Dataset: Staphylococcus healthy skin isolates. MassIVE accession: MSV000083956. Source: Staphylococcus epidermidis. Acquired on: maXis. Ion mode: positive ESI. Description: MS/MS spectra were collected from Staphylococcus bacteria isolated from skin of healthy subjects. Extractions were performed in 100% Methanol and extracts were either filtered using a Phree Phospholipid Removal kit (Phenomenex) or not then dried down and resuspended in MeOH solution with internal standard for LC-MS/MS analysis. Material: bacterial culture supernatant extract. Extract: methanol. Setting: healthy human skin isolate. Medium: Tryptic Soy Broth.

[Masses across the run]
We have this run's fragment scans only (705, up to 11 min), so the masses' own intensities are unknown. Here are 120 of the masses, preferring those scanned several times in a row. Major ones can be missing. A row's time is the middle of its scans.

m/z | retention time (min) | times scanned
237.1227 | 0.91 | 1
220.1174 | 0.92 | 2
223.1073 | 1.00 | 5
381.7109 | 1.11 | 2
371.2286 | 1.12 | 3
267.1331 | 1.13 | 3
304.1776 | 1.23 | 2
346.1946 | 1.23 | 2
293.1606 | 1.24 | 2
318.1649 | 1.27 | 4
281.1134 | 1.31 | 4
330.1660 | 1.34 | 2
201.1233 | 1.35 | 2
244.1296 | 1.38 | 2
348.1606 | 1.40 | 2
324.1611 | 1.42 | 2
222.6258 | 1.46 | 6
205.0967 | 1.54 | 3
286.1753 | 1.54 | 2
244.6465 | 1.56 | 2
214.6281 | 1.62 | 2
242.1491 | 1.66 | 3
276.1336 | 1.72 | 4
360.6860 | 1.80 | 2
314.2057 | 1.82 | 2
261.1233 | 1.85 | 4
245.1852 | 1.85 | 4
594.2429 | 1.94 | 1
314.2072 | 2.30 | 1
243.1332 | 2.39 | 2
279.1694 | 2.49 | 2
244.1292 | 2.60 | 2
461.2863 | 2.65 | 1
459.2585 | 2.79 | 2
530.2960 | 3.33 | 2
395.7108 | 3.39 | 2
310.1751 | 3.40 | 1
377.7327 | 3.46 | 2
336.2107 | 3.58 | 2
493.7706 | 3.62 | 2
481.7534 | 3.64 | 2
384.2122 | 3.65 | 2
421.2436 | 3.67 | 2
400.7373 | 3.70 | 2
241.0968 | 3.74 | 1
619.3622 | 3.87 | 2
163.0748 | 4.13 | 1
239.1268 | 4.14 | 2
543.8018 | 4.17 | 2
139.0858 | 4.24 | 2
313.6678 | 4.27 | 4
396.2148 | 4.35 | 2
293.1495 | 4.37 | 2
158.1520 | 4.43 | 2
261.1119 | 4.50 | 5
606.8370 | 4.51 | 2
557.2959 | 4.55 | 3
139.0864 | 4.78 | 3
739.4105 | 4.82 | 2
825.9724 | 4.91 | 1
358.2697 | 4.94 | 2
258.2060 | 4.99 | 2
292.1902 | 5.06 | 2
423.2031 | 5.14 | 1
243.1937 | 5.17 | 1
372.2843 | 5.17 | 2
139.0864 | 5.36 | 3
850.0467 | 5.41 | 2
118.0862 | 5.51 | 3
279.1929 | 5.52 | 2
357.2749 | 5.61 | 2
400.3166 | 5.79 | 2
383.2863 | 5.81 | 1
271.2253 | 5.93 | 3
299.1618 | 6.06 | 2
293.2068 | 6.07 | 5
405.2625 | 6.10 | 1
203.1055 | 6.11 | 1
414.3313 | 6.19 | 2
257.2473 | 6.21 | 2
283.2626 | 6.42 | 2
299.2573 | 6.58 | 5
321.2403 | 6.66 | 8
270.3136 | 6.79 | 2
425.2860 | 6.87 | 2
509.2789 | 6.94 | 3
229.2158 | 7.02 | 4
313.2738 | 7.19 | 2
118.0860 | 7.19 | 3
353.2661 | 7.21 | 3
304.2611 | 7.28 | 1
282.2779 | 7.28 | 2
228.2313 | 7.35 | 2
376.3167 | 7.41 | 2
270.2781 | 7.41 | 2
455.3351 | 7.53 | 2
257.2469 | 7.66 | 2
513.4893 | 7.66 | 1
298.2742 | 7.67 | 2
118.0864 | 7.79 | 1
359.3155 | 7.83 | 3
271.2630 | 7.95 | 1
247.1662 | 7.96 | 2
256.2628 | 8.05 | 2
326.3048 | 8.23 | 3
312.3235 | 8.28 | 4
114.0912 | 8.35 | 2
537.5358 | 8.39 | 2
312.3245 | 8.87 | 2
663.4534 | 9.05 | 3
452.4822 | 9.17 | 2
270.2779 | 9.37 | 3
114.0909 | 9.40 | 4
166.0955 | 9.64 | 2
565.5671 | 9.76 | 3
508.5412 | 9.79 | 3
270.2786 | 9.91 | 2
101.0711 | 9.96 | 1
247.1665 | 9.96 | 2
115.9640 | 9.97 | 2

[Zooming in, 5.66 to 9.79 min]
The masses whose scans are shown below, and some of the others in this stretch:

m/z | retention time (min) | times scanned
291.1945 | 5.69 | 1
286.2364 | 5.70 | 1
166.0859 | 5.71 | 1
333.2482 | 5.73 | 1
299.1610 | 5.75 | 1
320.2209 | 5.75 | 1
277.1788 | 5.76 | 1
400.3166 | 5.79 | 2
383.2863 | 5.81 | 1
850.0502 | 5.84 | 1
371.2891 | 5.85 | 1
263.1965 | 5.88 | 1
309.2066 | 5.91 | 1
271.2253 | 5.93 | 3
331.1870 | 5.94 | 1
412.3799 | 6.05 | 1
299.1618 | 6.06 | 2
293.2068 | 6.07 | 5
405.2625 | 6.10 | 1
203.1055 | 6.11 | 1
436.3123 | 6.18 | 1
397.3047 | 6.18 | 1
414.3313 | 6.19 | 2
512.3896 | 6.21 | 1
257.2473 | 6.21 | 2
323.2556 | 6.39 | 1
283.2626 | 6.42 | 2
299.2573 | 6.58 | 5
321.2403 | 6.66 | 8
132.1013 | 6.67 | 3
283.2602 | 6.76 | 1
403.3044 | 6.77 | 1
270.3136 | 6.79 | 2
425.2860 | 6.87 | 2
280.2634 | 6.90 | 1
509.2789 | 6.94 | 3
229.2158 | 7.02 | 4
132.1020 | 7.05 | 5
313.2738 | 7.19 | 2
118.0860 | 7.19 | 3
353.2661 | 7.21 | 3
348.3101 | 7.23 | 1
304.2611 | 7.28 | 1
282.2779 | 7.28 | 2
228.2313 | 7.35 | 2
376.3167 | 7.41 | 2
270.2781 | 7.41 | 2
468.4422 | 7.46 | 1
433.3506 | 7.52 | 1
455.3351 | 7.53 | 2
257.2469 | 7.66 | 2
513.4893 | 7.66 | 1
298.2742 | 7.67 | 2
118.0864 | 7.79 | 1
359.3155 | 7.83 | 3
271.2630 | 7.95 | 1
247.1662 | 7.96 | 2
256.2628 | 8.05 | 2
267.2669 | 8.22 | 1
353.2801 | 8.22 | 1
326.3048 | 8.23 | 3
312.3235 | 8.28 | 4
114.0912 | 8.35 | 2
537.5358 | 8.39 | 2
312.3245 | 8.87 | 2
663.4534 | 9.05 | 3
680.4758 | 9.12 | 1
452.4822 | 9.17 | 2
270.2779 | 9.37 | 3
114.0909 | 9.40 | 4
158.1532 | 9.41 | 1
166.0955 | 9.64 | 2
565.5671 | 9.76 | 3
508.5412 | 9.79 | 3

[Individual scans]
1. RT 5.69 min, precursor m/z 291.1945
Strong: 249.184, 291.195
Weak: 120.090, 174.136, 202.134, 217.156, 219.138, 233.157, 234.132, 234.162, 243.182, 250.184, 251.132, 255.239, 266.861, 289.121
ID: The ion is C18H27O3+. This scan alone may not settle the call. Estimated probability 0.92.
Structure candidates for C18H26O3 [M+H]+, most likely first: Octinoxate, CCCCC(CC)COC(=O)C=Cc1ccc(OC)cc1 (12%) | COc1cc(C)c(OC(C)=O)c2c1C(C)CCC2C(C)C (3%) | none of these (85%)
Peaks: 217.156 C15H21O+ loss of C3H6O2 | 219.138 C14H19O2+ loss of C4H8O | 249.184 C16H25O2+ loss of C2H2O | 291.195 C18H27O3+ precursor

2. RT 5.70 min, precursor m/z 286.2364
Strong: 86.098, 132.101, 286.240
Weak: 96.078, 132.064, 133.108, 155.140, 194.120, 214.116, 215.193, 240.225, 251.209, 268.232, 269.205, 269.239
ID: C16H32NO3+; most likely C16H31NO3 as [M+H]+. No structure assigned. This scan alone may not settle the call. Estimated probability 0.90.
Structure candidates for C16H31NO3 [M+H]+, most likely first: Leu-C10:0, CCCCCCCCCC(=O)NC(CC(C)C)C(=O)O (8%) | 2-(decanoylamino)-3-methylpentanoic acid, CCCCCCCCCC(=O)NC(C(=O)O)C(C)CC (in silico) (8%) | 2-(decanoylamino)hexanoic acid, CCCCCCCCCC(=O)NC(CCCC)C(=O)O (4%) | none of these (80%)
Peaks: 86.098 C5H12N+ | 132.064 C5H10NO3+ loss of C11H22 | 132.101 C6H14NO2+ loss of C10H18O | 286.240 C16H32NO3+ precursor

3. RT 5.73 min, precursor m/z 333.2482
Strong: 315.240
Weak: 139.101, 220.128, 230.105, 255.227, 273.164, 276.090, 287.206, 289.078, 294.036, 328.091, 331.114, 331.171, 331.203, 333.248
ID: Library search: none. Ranked ion formulas (unconfirmed): C15H33N4O4+ 0.28. Neutral losses: H2O to 315.240.

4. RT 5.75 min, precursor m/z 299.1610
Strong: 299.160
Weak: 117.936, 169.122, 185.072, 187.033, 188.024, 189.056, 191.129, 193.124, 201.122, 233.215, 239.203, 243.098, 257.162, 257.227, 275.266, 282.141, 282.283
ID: Tentative composition C17H24NaO3+. This ion alone may not settle the call.

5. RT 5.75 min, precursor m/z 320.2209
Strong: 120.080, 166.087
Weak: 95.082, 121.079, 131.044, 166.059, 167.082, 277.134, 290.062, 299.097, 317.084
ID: Tentatively Phe-C10:0, CCCCCCCCCC(=O)NC(Cc1ccccc1)C(=O)O (C19H29NO3, [M+H]+). This scan alone may not settle the call. Estimated probability 0.59.
Structure candidates for C19H29NO3 [M+H]+, most likely first: Phe-C10:0, CCCCCCCCCC(=O)NC(Cc1ccccc1)C(=O)O (59%) | none of these (41%)
Peaks: 120.080 C8H10N+ | 166.087 C9H12NO2+ loss of C10H18O

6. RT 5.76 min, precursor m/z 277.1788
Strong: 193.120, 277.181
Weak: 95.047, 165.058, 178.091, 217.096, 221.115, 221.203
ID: Tentative composition C17H25O3+. This scan alone may not settle the call.

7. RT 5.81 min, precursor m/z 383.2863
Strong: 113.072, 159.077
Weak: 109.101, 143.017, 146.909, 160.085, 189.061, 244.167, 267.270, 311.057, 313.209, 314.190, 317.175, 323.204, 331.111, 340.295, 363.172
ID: Tentative composition C21H39N2O4+. This scan alone may not settle the call. Estimated probability 0.77.
Peaks: 109.101 C8H13+ | 113.072 C5H9N2O+ | 159.077 C6H11N2O3+ | 267.270 C18H35O+ loss of C3H4N2O3 | 313.209 C16H29N2O4+ loss of C5H10

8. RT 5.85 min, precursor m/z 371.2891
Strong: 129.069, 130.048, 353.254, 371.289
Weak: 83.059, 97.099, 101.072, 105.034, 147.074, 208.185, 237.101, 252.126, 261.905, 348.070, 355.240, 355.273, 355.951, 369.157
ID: The ion is C20H39N2O4+. Estimated probability 0.93.
Peaks: 83.059 C4H7N2+ | 101.072 C4H9N2O+ | 105.034 C7H5O+ | 129.069 C10H9+ | 130.048 C5H8NO3+ | 371.289 C20H39N2O4+ precursor

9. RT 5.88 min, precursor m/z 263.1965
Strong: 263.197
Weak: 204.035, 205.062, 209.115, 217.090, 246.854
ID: Tentative composition C15H28NaO2+. This ion alone may not settle the call.

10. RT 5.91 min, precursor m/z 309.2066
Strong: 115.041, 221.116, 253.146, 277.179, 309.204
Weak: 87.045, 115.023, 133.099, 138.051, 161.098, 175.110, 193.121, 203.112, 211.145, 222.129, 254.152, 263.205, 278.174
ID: Tentative composition C18H29O4+. Estimated probability 0.57.
Structure candidates for C18H28O4 [M+H]+, most likely first: methyl 2,4-dibutoxy-5-ethylbenzoate, CCCCOc1cc(OCCCC)c(C(=O)OC)cc1CC (15%) | COC(=O)CCCC(C)(C)c1cc(O)c(C(C)(C)C)cc1O (3%) | COCOc1c(C)c2c(c(C)c1CCCO)OC(C)(C)CC2 (3%) | none of these (79%)
Peaks: 87.045 C4H7O2+ | 115.041 C5H7O3+ loss of C13H22O | 175.110 C12H15O+ loss of C6H14O3 | 193.121 C12H17O2+ loss of C6H12O2 | 211.145 C16H19+ | 221.116 C13H17O3+ loss of C5H12O | 253.146 C14H21O4+ loss of C4H8 | 277.179 C17H25O3+ loss of CH4O | 309.204 C18H29O4+ precursor

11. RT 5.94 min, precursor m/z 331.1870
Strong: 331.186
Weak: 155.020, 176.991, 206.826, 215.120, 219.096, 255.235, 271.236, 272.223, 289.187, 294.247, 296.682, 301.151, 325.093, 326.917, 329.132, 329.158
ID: Tentative composition C18H28NaO4+. This ion alone may not settle the call.

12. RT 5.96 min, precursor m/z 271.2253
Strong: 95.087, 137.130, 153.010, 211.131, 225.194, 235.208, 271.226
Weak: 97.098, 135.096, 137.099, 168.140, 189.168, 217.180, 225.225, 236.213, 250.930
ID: Tentative composition C16H31O3+. This scan alone may not settle the call. Much of the strong signal is not assigned to this ion.

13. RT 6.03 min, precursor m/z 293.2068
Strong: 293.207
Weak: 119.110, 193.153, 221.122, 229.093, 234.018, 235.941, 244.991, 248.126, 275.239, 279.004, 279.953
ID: Tentative composition C18H29O3+. This scan alone may not settle the call.

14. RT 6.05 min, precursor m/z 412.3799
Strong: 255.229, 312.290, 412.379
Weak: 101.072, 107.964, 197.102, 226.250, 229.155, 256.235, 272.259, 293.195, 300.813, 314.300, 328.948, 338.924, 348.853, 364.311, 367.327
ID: The ion is C25H50NO3+. This scan alone may not settle the call.

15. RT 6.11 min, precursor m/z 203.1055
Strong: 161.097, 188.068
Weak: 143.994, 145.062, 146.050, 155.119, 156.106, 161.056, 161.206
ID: C13H15O2+; most likely C13H14O2 as [M+H]+. No structure assigned. This scan alone may not settle the call. Estimated probability 0.89.
Structure candidates for C13H14O2 [M+H]+, most likely first: octadecanoyl-[ACP], C=C(C)C1Cc2cc(C(C)=O)ccc2O1 (44%) | CC(=O)c1ccc2c(c1)C=CC(C)(C)O2 (3%) | 1-(2-ethenyl-2-methyl-3H-1-benzofuran-5-yl)ethanone, C=CC1(C)Cc2cc(C(C)=O)ccc2O1 (3%) | none of these (50%)
Peaks: 161.097 C11H13O+ loss of C2H2O

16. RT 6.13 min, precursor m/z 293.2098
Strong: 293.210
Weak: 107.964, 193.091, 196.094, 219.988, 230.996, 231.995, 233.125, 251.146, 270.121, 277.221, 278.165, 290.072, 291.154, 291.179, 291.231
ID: Tentative composition C18H29O3+. This scan alone may not settle the call.

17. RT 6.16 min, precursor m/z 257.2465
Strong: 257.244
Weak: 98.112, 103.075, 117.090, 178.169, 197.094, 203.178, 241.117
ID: C16H33O2+; most likely C16H32O2 as [M+H]+. No structure assigned.

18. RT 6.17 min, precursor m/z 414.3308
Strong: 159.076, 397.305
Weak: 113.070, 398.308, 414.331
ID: C22H44N3O4+; most likely C22H43N3O4 as [M+H]+. No structure assigned. Estimated probability 0.98.
Structure candidates for C22H43N3O4 [M+H]+, most likely first: Citrulline-C16:0, CCCCCCCCCCCCCCCC(=O)NC(CCCNC(N)=O)C(=O)O (in silico) (17%) | none of these (83%)
Peaks: 113.070 C5H9N2O+ | 159.076 C6H11N2O3+ | 397.305 C22H41N2O4+ loss of NH3 | 414.331 C22H44N3O4+ precursor

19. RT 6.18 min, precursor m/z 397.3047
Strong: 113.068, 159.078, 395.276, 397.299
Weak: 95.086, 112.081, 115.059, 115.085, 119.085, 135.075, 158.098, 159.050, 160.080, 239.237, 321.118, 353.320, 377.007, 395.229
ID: Appears at about the same time as scan 18, and together they fit one molecule, C22H43N3O4, as [M+H]+ there and [M+H-NH3]+ here. That would make the ion C22H41N2O4+.

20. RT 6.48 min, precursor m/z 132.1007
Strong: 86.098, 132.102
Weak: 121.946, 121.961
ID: C6H14NO2+; most likely C6H13NO2 as [M+H]+. No structure assigned. Estimated probability 0.92.
Peaks: 86.098 C5H12N+ loss of CH2O2 | 132.102 C6H14NO2+ precursor

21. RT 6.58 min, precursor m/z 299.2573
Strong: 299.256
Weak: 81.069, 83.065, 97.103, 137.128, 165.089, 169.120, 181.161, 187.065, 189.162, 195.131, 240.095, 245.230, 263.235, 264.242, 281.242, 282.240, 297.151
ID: Tentative composition C18H35O3+.

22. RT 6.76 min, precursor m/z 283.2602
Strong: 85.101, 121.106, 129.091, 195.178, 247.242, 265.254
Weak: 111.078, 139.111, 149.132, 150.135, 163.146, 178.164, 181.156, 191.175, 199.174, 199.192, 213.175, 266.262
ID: The ion is C18H35O2+.

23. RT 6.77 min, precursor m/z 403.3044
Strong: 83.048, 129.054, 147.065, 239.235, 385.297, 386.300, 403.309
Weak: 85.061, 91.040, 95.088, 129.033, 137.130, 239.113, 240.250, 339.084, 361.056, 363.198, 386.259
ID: Tentative composition C22H43O6+. Estimated probability 0.83.
Structure candidates for C22H42O6 [M+H]+, most likely first: bis(4-hydroxyoctyl) hexanedioate, CCCCC(O)CCCOC(=O)CCCCC(=O)OCCCC(O)CCCC (5%) | bis(5-hydroxyoctyl) hexanedioate, CCCC(O)CCCCOC(=O)CCCCC(=O)OCCCCC(O)CCC (4%) | bis(6-hydroxyoctyl) hexanedioate, CCC(O)CCCCCOC(=O)CCCCC(=O)OCCCCCC(O)CC (4%) | none of these (87%)
Peaks: 83.048 C5H7O+ | 91.040 C3H7O3+ | 129.033 C9H5O+ | 129.054 C6H9O3+ | 147.065 C6H11O4+ | 239.235 C16H31O+ loss of C6H12O5 | 385.297 C22H41O5+ loss of H2O | 403.309 C22H43O6+ precursor

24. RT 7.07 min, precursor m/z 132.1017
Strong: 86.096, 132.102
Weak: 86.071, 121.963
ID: C6H14NO2+; most likely C6H13NO2 as [M+H]+. No structure assigned. Estimated probability 0.95.
Peaks: 86.096 C5H12N+ loss of CH2O2 | 132.102 C6H14NO2+ precursor

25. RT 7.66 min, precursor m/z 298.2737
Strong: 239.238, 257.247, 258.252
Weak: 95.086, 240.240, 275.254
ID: The ion is C18H36NO2+. Estimated probability 0.95.
Peaks: 95.086 C7H11+ | 239.238 C16H31O+ loss of C2H5NO | 257.247 C16H33O2+ loss of C2H3N

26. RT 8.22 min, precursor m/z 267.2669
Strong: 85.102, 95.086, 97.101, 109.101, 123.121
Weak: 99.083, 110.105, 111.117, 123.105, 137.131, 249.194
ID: The ion is C18H35O+. Estimated probability 1.00.
Peaks: 85.102 C6H13+ loss of C12H22O | 95.086 C7H11+ loss of C11H24O | 97.101 C7H13+ loss of C11H22O | 109.101 C8H13+ loss of C10H22O | 111.117 C8H15+ loss of C10H20O | 137.131 C10H17+ loss of C8H18O

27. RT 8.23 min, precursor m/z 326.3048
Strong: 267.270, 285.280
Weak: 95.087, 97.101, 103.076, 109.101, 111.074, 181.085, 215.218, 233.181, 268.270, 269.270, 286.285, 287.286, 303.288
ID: The ion is C20H40NO2+. Estimated probability 0.99.
Peaks: 95.087 C7H11+ | 97.101 C7H13+ | 103.076 C5H11O2+ | 109.101 C8H13+ | 267.270 C18H35O+ loss of C2H5NO | 285.280 C18H37O2+ loss of C2H3N

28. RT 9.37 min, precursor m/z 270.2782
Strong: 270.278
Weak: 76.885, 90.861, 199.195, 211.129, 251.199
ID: Tentative composition C17H36NO+. This scan alone may not settle the call.

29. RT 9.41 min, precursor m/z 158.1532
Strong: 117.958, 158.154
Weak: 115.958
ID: Tentative composition C9H20NO+. This scan alone may not settle the call.

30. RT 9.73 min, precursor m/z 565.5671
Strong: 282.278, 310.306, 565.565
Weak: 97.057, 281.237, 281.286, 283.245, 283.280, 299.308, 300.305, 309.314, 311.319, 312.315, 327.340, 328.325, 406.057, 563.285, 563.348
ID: Tentatively N-[2-(hexadecanoylamino)ethyl]octadecanamide, CCCCCCCCCCCCCCCCCC(=O)NCCNC(=O)CCCCCCCCCCCCCCC or a related isomer (C36H72N2O2, [M+H]+). This scan alone may not settle the call. Estimated probability 0.69.
Peaks: 281.286 C19H37O+ | 282.278 C18H36NO+ | 299.308 C18H39N2O+ | 309.314 C21H41O+ | 310.306 C20H40NO+ | 565.565 C36H73N2O2+ precursor

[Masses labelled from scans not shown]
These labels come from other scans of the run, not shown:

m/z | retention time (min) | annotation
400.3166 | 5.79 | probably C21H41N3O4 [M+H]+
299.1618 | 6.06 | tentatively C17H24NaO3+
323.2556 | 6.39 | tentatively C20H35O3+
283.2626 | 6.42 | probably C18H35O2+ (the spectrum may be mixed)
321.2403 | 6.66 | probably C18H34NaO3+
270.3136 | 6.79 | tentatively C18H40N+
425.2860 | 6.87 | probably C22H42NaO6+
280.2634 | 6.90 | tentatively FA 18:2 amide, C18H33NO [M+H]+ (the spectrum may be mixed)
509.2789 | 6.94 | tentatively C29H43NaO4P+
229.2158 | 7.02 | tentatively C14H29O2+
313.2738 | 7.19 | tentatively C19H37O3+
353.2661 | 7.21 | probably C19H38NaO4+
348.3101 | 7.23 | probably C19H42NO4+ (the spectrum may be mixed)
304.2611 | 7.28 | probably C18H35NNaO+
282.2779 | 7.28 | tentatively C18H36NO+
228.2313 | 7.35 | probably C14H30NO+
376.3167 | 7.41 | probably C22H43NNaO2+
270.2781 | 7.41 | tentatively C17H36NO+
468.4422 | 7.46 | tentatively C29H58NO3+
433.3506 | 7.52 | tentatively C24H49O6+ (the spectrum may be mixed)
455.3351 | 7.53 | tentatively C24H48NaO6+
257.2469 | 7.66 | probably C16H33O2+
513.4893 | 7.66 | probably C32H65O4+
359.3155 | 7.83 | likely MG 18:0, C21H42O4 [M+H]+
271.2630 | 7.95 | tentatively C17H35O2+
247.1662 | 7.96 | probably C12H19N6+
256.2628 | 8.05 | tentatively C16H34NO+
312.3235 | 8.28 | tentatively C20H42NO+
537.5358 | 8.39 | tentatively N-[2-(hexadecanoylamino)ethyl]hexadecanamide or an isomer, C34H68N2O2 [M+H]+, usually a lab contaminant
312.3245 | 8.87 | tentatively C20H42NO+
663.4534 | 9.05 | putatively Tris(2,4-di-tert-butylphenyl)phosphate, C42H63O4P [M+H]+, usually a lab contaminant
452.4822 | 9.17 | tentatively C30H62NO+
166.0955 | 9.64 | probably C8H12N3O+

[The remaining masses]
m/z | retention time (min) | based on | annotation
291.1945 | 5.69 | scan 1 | probably C18H27O3+
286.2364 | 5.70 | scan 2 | probably C16H31NO3 [M+H]+
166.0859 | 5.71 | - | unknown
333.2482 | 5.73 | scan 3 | unknown
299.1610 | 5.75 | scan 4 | tentatively C17H24NaO3+
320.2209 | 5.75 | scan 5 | tentatively Phe-C10:0, C19H29NO3 [M+H]+
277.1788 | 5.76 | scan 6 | tentatively C17H25O3+
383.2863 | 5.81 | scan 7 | tentatively C21H39N2O4+
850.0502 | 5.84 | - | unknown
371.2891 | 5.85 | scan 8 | C20H39N2O4+
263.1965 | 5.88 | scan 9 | tentatively C15H28NaO2+
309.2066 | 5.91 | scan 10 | tentatively C18H29O4+
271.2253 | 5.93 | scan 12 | tentatively C16H31O3+ (the spectrum may be mixed)
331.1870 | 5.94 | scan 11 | tentatively C18H28NaO4+
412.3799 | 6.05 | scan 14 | probably C25H50NO3+
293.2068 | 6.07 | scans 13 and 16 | tentatively C18H29O3+
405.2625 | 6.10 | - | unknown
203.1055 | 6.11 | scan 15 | probably C13H14O2 [M+H]+
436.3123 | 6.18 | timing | probably [M+Na]+ of the molecule that gives 414.3313 (C22H43N3O4)
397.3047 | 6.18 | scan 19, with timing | probably [M+H-NH3]+ of the molecule that gives 414.3313 (C22H43N3O4)
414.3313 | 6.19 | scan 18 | probably C22H43N3O4 [M+H]+
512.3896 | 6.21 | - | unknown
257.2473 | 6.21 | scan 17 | probably C16H32O2 [M+H]+
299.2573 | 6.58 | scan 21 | tentatively C18H35O3+
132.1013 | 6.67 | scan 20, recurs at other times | probably C6H13NO2 [M+H]+ (perhaps background, or a peak's tail)
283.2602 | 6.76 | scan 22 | probably C18H35O2+
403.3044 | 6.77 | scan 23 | tentatively C22H43O6+
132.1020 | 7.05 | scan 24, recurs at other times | probably C6H13NO2 [M+H]+ (perhaps background, or a peak's tail)
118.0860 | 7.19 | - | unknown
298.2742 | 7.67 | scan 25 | C18H36NO2+
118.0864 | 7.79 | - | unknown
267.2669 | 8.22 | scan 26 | C18H35O+
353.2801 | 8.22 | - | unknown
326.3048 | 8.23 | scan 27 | C20H40NO2+
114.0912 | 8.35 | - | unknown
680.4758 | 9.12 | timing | probably [M+NH4]+ of the molecule that gives 663.4534 (putatively Tris(2,4-di-tert-butylphenyl)phosphate), usually a lab contaminant
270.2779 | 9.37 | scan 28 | tentatively C17H36NO+
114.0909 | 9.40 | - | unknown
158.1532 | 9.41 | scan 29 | tentatively C9H20NO+
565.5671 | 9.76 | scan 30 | tentatively N-[2-(hexadecanoylamino)ethyl]octadecanamide or an isomer, C36H72N2O2 [M+H]+, usually a lab contaminant
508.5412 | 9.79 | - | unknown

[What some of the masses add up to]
- At 6.19 min, 3 masses probably come from one molecule, C22H43N3O4: 414.3313 [M+H]+, 436.3123 [M+Na]+ and 397.3047 [M+H-NH3]+.
- At 9.05 min, 2 masses probably come from one molecule, putatively Tris(2,4-di-tert-butylphenyl)phosphate (C42H63O4P), usually a lab contaminant: 663.4534 [M+H]+ and 680.4758 [M+NH4]+.